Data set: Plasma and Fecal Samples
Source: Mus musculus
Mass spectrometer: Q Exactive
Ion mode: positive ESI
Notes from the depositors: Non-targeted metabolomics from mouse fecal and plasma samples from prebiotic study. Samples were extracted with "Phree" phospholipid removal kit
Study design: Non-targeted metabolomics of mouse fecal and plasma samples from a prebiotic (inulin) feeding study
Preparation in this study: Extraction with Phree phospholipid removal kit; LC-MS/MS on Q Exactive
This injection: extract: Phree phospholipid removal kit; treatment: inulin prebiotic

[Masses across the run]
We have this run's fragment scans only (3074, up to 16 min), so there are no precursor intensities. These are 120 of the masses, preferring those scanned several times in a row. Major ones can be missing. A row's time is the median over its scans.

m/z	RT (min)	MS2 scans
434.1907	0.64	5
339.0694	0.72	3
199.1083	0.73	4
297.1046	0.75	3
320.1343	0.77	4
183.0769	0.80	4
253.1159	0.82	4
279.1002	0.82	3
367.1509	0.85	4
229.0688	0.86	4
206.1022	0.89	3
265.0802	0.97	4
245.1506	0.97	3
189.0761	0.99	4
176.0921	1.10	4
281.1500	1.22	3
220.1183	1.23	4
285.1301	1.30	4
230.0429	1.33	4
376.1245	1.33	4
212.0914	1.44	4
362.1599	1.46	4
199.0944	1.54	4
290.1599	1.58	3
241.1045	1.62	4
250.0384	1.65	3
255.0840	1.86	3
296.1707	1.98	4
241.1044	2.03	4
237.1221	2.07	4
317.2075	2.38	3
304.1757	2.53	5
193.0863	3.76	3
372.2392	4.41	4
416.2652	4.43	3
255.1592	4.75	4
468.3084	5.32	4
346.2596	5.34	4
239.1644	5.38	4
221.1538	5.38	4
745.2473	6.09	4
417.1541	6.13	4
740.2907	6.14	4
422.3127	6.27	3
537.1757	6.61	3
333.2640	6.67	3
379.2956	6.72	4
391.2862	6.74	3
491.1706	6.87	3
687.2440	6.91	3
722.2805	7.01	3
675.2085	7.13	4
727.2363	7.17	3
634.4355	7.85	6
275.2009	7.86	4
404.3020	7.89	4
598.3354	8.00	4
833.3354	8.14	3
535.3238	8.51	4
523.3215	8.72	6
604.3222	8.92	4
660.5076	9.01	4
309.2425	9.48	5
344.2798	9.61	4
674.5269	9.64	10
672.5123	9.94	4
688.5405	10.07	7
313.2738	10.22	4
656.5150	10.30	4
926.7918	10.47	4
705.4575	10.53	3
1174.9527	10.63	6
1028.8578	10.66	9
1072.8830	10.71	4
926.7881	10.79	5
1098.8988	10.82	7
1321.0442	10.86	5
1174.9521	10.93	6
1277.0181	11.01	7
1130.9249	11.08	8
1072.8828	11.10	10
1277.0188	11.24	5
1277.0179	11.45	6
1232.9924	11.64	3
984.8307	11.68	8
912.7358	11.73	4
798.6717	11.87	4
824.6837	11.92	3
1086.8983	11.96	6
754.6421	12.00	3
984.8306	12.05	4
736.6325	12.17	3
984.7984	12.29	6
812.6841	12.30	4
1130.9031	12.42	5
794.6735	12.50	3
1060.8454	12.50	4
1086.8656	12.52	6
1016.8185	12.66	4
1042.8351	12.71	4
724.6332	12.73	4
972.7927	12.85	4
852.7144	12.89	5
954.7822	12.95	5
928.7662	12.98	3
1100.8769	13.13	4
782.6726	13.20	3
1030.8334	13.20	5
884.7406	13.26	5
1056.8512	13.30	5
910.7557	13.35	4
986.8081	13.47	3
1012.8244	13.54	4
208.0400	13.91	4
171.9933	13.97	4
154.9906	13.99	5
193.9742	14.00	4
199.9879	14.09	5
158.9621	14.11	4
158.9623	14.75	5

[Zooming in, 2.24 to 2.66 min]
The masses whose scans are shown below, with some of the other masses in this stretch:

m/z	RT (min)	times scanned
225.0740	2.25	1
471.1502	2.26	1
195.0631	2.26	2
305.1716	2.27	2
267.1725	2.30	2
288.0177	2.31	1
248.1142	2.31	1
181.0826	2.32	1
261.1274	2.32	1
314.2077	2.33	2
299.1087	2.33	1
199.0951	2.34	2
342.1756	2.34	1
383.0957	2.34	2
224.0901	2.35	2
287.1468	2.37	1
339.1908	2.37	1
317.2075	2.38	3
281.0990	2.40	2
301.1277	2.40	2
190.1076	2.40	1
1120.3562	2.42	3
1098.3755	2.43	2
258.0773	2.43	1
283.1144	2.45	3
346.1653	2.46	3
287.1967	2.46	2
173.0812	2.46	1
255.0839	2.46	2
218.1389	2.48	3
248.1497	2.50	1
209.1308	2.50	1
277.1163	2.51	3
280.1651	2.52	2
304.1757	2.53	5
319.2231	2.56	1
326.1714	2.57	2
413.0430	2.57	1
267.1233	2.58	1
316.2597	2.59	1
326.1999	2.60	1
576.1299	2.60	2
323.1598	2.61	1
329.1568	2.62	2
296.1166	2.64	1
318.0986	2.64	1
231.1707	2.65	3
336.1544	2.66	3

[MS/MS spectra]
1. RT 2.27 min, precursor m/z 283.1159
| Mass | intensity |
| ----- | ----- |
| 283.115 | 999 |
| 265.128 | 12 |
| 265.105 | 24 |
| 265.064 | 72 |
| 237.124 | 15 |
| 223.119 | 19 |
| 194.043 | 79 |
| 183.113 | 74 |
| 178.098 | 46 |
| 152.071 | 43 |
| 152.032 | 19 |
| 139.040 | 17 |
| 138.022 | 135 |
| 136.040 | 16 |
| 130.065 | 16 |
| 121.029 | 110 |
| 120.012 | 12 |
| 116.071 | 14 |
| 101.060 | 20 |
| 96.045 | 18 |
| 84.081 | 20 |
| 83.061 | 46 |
Candidate ion formulas, none certain: C10H23N2O3S2+ 0.14. Neutral losses: H2O to 265.105. Fragments with one fitting formula: 152.071 C8H10NO2+, 130.065 C9H8N+, 116.071 C5H10NO2+, 101.060 C5H9O2+, 96.045 C5H6NO+, 84.081 C5H10N+, 83.061 C4H7N2+.

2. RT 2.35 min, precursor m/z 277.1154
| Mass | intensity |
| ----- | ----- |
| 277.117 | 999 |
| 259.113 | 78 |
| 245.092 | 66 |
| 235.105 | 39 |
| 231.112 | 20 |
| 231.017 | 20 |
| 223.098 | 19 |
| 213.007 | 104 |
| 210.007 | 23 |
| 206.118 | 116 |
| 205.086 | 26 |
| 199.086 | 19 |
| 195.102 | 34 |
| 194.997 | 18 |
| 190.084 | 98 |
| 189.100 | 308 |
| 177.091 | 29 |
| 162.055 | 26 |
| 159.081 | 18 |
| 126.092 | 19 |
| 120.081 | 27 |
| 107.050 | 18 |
Best ion formula, uncertain: C12H18N2NaO4+. (p = 0.72).
Peak assignments:
107.050: C7H7O+ (loss of C5H11N2NaO3)
120.081: C8H10N+ (loss of C4H8NNaO4)
126.092: C7H12NO+ (loss of C5H6NNaO3)
159.081: C11H11O+
162.055: C9H8NO2+
177.091: C11H13O2+ (loss of CH5N2NaO2)
189.100: C9H14N2NaO+ (loss of C3H4O3)
190.084: C9H13NNaO2+ (loss of C3H5NO2)
195.102: C11H15O3+ (loss of CH3N2NaO)
199.086: C12H11N2O+
205.086: C12H13O3+
206.118: C12H16NO2+ (loss of H2NNaO2)
223.098: C12H15O4+ (loss of H3N2Na)
235.105: C10H16N2NaO3+ (loss of C2H2O)
277.117: precursor

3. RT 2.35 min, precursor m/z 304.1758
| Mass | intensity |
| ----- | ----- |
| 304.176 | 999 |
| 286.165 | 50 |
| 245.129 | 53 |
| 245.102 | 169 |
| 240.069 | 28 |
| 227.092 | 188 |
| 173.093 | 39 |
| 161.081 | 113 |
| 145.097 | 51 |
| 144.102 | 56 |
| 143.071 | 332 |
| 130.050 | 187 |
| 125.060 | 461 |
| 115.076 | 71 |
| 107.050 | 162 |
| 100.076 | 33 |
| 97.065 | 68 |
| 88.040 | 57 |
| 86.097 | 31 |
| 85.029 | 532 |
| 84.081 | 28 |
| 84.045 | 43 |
Fragments are those of a acylcarnitine. Mass fits CAR 7:1;O2, C14H25NO6, as [M+H]+.
Peak assignments:
84.045: C4H6NO+
84.081: C5H10N+
85.029: C4H5O2+
86.097: C5H12N+
88.040: C3H6NO2+
97.065: C6H9O+
100.076: C5H10NO+
107.050: C7H7O+
115.076: C6H11O2+ (loss of C8H15NO4)
125.060: C7H9O2+ (loss of C7H17NO4)
130.050: C5H8NO3+ (loss of C9H18O3)
143.071: C7H11O3+ (loss of C7H15NO3)
144.102: C7H14NO2+ (loss of C7H12O4)
161.081: C7H13O4+ (loss of C7H13NO2)
227.092: C11H15O5+
245.102: C11H17O6+ (loss of C3H9N)
286.165: C14H24NO5+ (loss of H2O)
304.176: precursor

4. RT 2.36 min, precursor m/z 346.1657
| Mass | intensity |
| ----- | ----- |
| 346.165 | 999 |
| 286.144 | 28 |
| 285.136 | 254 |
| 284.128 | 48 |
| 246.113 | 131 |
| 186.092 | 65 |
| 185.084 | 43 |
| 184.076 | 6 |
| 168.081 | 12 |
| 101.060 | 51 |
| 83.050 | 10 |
Level 4: C19H24NO5+.
Peak assignments:
83.050: C5H7O+
101.060: C5H9O2+
168.081: C12H10N+ (loss of C7H14O5)
185.084: C12H11NO+•
186.092: C12H12NO+ (loss of C7H12O4)
246.113: C14H16NO3+ (loss of C5H8O2)
284.128: C17H18NO3+ (loss of C2H6O2)
285.136: C17H19NO3+•
286.144: C17H20NO3+ (loss of C2H4O2)
346.165: precursor

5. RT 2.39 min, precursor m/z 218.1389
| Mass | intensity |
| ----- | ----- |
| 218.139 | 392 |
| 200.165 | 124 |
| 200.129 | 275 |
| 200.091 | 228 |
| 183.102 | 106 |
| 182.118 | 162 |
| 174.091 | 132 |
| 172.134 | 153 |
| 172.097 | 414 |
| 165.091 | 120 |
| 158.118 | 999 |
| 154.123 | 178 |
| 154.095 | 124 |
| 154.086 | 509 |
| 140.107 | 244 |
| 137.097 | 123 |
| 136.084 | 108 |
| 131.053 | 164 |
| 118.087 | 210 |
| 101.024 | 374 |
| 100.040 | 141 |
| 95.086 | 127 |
The ion is C10H20NO4+. (p = 1.00).
Peak assignments:
95.086: C7H11+ (loss of C3H9NO4)
100.040: C4H6NO2+ (loss of C6H14O2)
101.024: C4H5O3+ (loss of C6H15NO)
118.087: C5H12NO2+ (loss of C5H8O2)
137.097: C9H13O+
140.107: C8H14NO+ (loss of C2H6O3)
154.086: C8H12NO2+
154.123: C9H16NO+ (loss of CH2O2 + H2O)
158.118: C8H16NO2+ (loss of C2H4O2)
165.091: C10H13O2+ (loss of 2 H2O + NH3)
172.097: C8H14NO3+ (loss of C2H6O)
172.134: C9H18NO2+ (loss of CH2O2)
182.118: C10H16NO2+ (loss of 2 H2O)
183.102: C10H15O3+ (loss of H2O + NH3)
200.129: C10H18NO3+ (loss of H2O)
218.139: precursor

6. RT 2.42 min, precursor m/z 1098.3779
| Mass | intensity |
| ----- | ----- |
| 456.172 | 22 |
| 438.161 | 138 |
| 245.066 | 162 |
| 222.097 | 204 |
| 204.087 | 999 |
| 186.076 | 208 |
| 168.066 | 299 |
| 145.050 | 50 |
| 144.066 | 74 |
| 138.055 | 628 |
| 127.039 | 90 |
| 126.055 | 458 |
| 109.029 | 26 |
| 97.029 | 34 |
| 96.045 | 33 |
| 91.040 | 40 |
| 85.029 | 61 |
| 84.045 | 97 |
Fragments with one fitting formula: 144.066 C6H10NO3+, 138.055 C7H8NO2+, 127.039 C6H7O3+, 126.055 C6H8NO2+, 85.029 C4H5O2+, 84.045 C4H6NO+.

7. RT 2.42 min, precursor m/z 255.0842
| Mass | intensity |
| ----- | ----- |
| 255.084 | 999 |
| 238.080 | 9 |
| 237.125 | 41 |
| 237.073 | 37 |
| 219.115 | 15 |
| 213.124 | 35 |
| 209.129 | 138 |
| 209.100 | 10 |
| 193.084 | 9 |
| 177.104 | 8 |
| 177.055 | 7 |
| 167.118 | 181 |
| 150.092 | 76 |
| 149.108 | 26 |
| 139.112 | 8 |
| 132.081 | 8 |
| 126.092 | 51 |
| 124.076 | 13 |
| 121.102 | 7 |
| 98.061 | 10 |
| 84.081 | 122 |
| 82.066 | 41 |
Neutral losses: H2O to 237.073. Fragments with one fitting formula: 150.092 C9H12NO+, 124.076 C7H10NO+, 98.061 C5H8NO+, 84.081 C5H10N+, 82.066 C5H8N+.

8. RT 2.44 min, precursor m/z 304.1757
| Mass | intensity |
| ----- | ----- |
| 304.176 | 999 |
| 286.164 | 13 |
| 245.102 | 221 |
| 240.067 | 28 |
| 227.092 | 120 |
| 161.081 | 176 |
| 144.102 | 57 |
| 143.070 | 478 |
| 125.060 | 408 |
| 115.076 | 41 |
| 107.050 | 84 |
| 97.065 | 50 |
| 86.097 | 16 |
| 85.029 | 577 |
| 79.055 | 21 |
Lipid: CAR 7:1;O2 (C14H25NO6, [M+H]+).
Peak assignments:
85.029: C4H5O2+
97.065: C6H9O+
107.050: C7H7O+
115.076: C6H11O2+ (loss of C8H15NO4)
125.060: C7H9O2+ (loss of C7H17NO4)
143.070: C7H11O3+ (loss of C7H15NO3)
144.102: C7H14NO2+ (loss of C7H12O4)
161.081: C7H13O4+ (loss of C7H13NO2)
227.092: C11H15O5+
245.102: C11H17O6+ (loss of C3H9N)
304.176: precursor

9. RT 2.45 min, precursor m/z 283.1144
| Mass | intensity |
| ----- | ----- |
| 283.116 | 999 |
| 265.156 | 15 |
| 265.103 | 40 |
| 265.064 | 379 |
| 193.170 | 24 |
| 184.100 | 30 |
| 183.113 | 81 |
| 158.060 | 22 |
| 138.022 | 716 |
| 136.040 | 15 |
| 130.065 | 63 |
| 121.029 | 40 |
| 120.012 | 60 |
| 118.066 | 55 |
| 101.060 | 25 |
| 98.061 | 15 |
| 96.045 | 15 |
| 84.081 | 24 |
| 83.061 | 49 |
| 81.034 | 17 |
Fragments with one fitting formula: 83.061 C4H7N2+.

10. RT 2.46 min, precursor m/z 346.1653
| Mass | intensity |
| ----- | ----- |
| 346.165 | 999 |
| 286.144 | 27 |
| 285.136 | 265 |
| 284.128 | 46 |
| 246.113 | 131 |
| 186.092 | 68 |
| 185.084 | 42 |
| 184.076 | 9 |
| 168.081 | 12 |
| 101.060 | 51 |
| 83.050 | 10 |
Level 4: C19H24NO5+.
Peak assignments:
101.060: C5H9O2+
168.081: C12H10N+ (loss of C7H14O5)
185.084: C12H11NO+•
186.092: C12H12NO+ (loss of C7H12O4)
246.113: C14H16NO3+ (loss of C5H8O2)
284.128: C17H18NO3+ (loss of C2H6O2)
285.136: C17H19NO3+•
286.144: C17H20NO3+ (loss of C2H4O2)
346.165: precursor

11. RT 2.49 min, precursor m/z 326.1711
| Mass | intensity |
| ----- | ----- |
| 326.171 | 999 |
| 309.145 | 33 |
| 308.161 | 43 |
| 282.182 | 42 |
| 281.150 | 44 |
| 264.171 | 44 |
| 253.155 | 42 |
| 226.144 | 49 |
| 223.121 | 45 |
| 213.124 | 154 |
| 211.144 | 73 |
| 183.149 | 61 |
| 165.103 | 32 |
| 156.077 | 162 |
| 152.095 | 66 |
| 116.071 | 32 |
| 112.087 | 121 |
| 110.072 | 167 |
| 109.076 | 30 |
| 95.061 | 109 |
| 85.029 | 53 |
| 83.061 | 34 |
Likely formula C15H23N3O5 ([M+H]+, ion C15H24N3O5+). (p = 0.91).
Peak assignments:
83.061: C4H7N2+
85.029: C4H5O2+
95.061: C5H7N2+
109.076: C6H9N2+
110.072: C5H8N3+
112.087: C5H10N3+
116.071: C5H10NO2+
152.095: C8H12N2O+•
156.077: C6H10N3O2+ (loss of C9H14O3)
165.103: C9H13N2O+ (loss of C6H11NO4)
183.149: C10H19N2O+ (loss of C5H5NO4)
211.144: C11H19N2O2+ (loss of C4H5NO3)
213.124: C10H17N2O3+ (loss of C5H7NO2)
223.121: C12H17NO3+•
226.144: C12H20NO3+ (loss of C3H4N2O2)
253.155: C13H21N2O3+ (loss of C2H3NO2)
264.171: C14H22N3O2+ (loss of CH2O3)
281.150: C14H21N2O4+ (loss of CH3NO)
282.182: C14H24N3O3+ (loss of CO2)
308.161: C15H22N3O4+ (loss of H2O)
309.145: C15H21N2O5+ (loss of NH3)
326.171: precursor
Structure candidates for C15H23N3O5 [M+H]+, most likely first:
O=C(O)CCCCCCCC(=O)NC(Cc1cnc[nH]1)C(=O)O (in silico) 0.14
none of these 0.86

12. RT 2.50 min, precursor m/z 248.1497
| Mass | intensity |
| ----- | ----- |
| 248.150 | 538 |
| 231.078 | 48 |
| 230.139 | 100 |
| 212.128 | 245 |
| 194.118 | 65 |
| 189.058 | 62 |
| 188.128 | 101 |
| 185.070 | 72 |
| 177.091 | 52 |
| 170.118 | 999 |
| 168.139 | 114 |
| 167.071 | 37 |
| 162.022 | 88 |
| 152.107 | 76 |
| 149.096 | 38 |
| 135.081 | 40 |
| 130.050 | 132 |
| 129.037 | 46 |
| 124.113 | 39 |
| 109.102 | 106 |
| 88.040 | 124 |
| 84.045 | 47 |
Likely formula C11H21NO5 ([M+H]+, ion C11H22NO5+). (p = 0.96). Likely class: Carboxylic acids and derivatives.
Peak assignments:
84.045: C4H6NO+ (loss of C7H16O4)
88.040: C3H6NO2+ (loss of C8H16O3)
109.102: C8H13+ (loss of C3H9NO5)
130.050: C5H8NO3+ (loss of C6H14O2)
135.081: C9H11O+
152.107: C9H14NO+
168.139: C10H18NO+ (loss of CH4O4)
170.118: C9H16NO2+ (loss of C2H6O3)
177.091: C11H13O2+
188.128: C9H18NO3+ (loss of C2H4O2)
194.118: C11H16NO2+ (loss of 3 H2O)
212.128: C11H18NO3+ (loss of 2 H2O)
230.139: C11H20NO4+ (loss of H2O)
248.150: precursor

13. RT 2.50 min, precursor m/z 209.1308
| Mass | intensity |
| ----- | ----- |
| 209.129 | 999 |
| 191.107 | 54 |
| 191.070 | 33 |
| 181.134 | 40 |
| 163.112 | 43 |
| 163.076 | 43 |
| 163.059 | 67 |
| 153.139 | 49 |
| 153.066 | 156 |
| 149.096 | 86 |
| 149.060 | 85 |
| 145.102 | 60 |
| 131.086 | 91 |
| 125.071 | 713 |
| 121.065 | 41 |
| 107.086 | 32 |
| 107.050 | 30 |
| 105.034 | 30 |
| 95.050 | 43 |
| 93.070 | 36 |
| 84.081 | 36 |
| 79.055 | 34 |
Fragments with one fitting formula: 163.112 C11H15O+, 153.139 C9H17N2+, 149.096 C10H13O+, 145.102 C11H13+, 131.086 C10H11+, 125.071 C6H9N2O+, 121.065 C8H9O+, 95.050 C6H7O+, 93.070 C7H9+, 84.081 C5H10N+.

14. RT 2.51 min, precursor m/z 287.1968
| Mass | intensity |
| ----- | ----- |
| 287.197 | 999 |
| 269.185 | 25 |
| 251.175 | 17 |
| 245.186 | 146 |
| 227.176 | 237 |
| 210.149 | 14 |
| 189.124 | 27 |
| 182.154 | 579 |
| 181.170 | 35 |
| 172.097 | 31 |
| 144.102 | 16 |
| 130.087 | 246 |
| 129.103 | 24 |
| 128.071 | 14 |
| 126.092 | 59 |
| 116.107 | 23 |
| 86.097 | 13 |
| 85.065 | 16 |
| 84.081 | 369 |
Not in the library, but it fragments like a known compound (CCCNCCCCC(NC(C)=O)C(=O)O) offset by +56.0262 = +C3H4O. That gives C14H26N2O4 ([M+H]+). The formula is firmer than the structure.
Peak assignments:
84.081: C5H10N+
85.065: C5H9O+
86.097: C5H12N+
126.092: C7H12NO+ (loss of C7H15NO3)
130.087: C6H12NO2+ (loss of C8H15NO2)
172.097: C8H14NO3+ (loss of C6H13NO)
182.154: C11H20NO+ (loss of C3H7NO3)
210.149: C12H20NO2+ (loss of C2H7NO2)
227.176: C12H23N2O2+ (loss of C2H4O2)
245.186: C12H25N2O3+ (loss of C2H2O)
251.175: C14H23N2O2+ (loss of 2 H2O)
287.197: precursor

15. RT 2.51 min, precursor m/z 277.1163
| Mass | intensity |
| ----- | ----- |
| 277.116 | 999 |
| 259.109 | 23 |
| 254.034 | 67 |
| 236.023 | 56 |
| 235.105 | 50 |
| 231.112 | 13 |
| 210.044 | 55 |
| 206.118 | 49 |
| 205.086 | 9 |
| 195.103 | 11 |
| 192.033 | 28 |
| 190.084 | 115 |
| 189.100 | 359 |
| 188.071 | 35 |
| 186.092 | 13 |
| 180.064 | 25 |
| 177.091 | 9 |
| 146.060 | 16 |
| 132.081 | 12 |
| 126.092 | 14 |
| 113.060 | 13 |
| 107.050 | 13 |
Likely formula C12H18N2O4 ([M+Na]+, ion C12H18N2NaO4+). (p = 0.98). Likely class: Carboxylic acids and derivatives.
Peak assignments:
146.060: C9H8NO+
180.064: C7H11NNaO3+ (loss of C5H7NO)
188.071: C11H10NO2+
189.100: C9H14N2NaO+ (loss of C3H4O3)
190.084: C9H13NNaO2+ (loss of C3H5NO2)
206.118: C12H16NO2+ (loss of H2NNaO2)
235.105: C10H16N2NaO3+ (loss of C2H2O)
277.116: precursor

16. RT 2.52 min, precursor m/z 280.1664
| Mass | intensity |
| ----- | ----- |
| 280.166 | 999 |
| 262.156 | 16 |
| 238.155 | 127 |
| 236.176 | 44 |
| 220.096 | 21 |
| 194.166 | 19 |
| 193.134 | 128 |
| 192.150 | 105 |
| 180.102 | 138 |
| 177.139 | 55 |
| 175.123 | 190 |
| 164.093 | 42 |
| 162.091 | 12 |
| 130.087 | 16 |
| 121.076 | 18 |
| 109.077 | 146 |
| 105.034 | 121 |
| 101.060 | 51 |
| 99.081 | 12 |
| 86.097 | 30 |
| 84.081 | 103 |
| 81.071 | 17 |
Likely formula C14H21N3O3 ([M+H]+, ion C14H22N3O3+). (p = 0.81).
Peak assignments:
81.071: C6H9+ (loss of C8H13N3O3)
84.081: C5H10N+ (loss of C9H12N2O3)
86.097: C5H12N+ (loss of C9H10N2O3)
99.081: C6H11O+ (loss of C8H11N3O2)
101.060: C5H9O2+ (loss of C9H13N3O)
105.034: C7H5O+ (loss of C7H17N3O2)
109.077: C6H9N2+ (loss of C8H13NO3)
121.076: C7H9N2+ (loss of C7H13NO3)
130.087: C6H12NO2+ (loss of C8H10N2O)
162.091: C10H12NO+ (loss of C4H10N2O2)
175.123: C11H15N2+ (loss of C3H7NO3)
177.139: C11H17N2+ (loss of C3H5NO3)
180.102: C10H14NO2+ (loss of C4H8N2O)
192.150: C11H18N3+ (loss of C3H4O3)
193.134: C11H17N2O+ (loss of C3H5NO2)
194.166: C11H20N3+ (loss of C3H2O3)
236.176: C13H22N3O+ (loss of CO2)
238.155: C12H20N3O2+ (loss of C2H2O)
262.156: C14H20N3O2+ (loss of H2O)
280.166: precursor

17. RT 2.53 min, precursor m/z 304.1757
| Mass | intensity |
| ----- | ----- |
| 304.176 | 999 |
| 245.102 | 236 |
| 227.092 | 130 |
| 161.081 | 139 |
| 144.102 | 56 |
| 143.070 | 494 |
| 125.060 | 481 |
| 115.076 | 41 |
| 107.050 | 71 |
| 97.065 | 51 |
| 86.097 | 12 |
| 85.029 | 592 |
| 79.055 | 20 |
CAR 7:1;O2, C14H25NO6, [M+H]+; acylcarnitine by its class-specific fragments. Only the carbons, unsaturation and extra oxygens of the chain are known.
Peak assignments:
85.029: C4H5O2+
97.065: C6H9O+
107.050: C7H7O+
115.076: C6H11O2+ (loss of C8H15NO4)
125.060: C7H9O2+ (loss of C7H17NO4)
143.070: C7H11O3+ (loss of C7H15NO3)
144.102: C7H14NO2+ (loss of C7H12O4)
161.081: C7H13O4+ (loss of C7H13NO2)
227.092: C11H15O5+
245.102: C11H17O6+ (loss of C3H9N)
304.176: precursor

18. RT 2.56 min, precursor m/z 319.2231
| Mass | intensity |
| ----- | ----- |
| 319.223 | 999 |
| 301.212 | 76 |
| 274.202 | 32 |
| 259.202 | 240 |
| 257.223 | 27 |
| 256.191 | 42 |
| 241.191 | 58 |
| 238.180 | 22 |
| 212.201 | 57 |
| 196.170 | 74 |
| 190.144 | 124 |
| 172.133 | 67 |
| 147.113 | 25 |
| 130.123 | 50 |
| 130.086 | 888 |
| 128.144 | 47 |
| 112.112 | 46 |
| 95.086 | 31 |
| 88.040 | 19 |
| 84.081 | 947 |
Likely formula C15H30N2O5 ([M+H]+, ion C15H31N2O5+). (p = 0.99). Likely class: Carboxylic acids and derivatives.
Peak assignments:
84.081: C5H10N+
112.112: C7H14N+
128.144: C8H18N+ (loss of C7H13NO5)
130.086: C6H12NO2+ (loss of C9H19NO3)
130.123: C7H16NO+ (loss of C8H15NO4)
172.133: C9H18NO2+ (loss of C6H13NO3)
190.144: C9H20NO3+ (loss of C6H11NO2)
196.170: C12H22NO+ (loss of C3H9NO4)
212.201: C13H26NO+ (loss of C2H5NO4)
241.191: C13H25N2O2+ (loss of C2H6O3)
256.191: C14H26NO3+ (loss of CH5NO2)
259.202: C13H27N2O3+ (loss of C2H4O2)
301.212: C15H29N2O4+ (loss of H2O)
319.223: precursor

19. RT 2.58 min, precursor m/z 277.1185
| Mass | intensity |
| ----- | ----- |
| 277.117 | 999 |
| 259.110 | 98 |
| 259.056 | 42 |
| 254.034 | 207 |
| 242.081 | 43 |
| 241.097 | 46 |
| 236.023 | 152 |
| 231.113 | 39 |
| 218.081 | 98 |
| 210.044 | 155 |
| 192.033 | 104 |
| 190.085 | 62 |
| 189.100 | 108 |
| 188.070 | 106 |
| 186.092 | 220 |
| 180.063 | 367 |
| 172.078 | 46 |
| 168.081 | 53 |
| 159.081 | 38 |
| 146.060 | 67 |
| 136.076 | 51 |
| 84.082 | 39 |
Neutral losses: H2O + NH3 to 242.081, 2 H2O to 241.097, CH2O2 to 231.113. Fragments with one fitting formula: 136.076 C8H10NO+, 84.082 C5H10N+.

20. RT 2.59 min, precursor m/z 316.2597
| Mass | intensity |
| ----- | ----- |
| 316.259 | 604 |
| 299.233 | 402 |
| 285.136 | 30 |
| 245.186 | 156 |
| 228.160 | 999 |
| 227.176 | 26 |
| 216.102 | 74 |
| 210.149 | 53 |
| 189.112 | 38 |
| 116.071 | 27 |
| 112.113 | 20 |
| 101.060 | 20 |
Likely formula C16H33N3O3 ([M+H]+, ion C16H34N3O3+). (p = 0.96).
Peak assignments:
228.160: C12H22NO3+ (loss of C4H12N2)
245.186: C12H25N2O3+ (loss of C4H9N)
299.233: C16H31N2O3+ (loss of NH3)
316.259: precursor
Structure candidates for C16H33N3O3 [M+H]+, most likely first:
NCCCCNCCCNC(=O)CCCCCCCC(=O)O (in silico) 0.09
NCCCNCCCCNC(=O)CCCCCCCC(=O)O (in silico) 0.07
none of these 0.84

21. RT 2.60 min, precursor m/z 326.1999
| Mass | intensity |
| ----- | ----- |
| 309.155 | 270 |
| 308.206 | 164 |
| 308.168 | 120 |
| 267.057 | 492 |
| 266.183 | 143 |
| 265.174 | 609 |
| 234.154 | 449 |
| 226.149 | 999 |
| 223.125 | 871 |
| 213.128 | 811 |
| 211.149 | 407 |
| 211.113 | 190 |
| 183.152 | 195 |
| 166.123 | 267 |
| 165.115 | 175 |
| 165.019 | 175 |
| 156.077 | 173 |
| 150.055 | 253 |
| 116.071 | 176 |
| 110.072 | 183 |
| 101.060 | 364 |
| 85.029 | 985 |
Fragments with one fitting formula: 116.071 C5H10NO2+, 101.060 C5H9O2+, 85.029 C4H5O2+.

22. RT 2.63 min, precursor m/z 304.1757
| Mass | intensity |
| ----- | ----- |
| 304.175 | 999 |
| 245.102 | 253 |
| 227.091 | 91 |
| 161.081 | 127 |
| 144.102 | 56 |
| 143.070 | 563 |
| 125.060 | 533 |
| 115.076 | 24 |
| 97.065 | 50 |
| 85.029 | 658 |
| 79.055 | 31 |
[M+H]+ of CAR 7:1;O2, C14H25NO6 (rule-based lipid annotation).
Peak assignments:
79.055: C6H7+
85.029: C4H5O2+
97.065: C6H9O+
125.060: C7H9O2+ (loss of C7H17NO4)
143.070: C7H11O3+ (loss of C7H15NO3)
144.102: C7H14NO2+ (loss of C7H12O4)
161.081: C7H13O4+ (loss of C7H13NO2)
227.091: C11H15O5+
245.102: C11H17O6+ (loss of C3H9N)
304.175: precursor

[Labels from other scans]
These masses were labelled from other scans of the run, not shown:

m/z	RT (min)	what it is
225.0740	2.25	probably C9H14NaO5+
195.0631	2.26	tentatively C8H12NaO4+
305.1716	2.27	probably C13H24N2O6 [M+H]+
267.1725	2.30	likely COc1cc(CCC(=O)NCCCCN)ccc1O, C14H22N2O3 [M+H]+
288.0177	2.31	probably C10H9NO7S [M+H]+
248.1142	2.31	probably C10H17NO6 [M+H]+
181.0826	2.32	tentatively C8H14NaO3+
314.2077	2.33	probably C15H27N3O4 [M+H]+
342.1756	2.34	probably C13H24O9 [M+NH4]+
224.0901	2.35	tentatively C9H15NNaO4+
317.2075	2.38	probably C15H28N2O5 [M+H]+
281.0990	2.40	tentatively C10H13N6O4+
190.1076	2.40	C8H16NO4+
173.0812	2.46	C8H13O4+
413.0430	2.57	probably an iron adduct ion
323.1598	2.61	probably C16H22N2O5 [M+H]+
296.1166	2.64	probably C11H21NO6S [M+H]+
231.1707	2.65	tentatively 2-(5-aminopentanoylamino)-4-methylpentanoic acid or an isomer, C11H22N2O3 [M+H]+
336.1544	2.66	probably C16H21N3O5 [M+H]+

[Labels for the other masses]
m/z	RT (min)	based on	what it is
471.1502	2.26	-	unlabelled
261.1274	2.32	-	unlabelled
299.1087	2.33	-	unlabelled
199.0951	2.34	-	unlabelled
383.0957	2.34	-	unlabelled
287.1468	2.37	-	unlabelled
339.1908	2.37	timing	probably [M+Na]+ of the molecule that gives 317.2075 (C15H28N2O5)
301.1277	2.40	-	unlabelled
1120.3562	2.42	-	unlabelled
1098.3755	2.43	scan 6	unlabelled
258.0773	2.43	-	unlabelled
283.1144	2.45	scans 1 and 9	unlabelled
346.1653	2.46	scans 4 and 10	C19H24NO5+
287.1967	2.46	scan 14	probably C14H26N2O4 [M+H]+
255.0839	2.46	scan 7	unlabelled
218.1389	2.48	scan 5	C10H20NO4+
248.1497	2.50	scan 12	probably C11H21NO5 [M+H]+
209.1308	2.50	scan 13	unlabelled
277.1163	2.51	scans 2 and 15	probably C12H18N2O4 [M+Na]+
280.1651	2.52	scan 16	probably C14H21N3O3 [M+H]+
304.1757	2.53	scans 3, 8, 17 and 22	CAR 7:1;O2, C14H25NO6 [M+H]+
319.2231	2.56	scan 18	probably C15H30N2O5 [M+H]+
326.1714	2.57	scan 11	probably C15H23N3O5 [M+H]+
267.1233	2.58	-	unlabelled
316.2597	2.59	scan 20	probably C16H33N3O3 [M+H]+
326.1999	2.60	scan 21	unlabelled
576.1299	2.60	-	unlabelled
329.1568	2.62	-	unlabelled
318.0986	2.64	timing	probably [M+Na]+ of the molecule that gives 296.1166 (C11H21NO6S)

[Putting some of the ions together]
- At 2.38 min, 2 masses probably come from one molecule, C15H28N2O5: 317.2075 [M+H]+ and 339.1908 [M+Na]+.
- At 2.64 min, 2 masses probably come from one molecule, C11H21NO6S: 296.1166 [M+H]+ and 318.0986 [M+Na]+.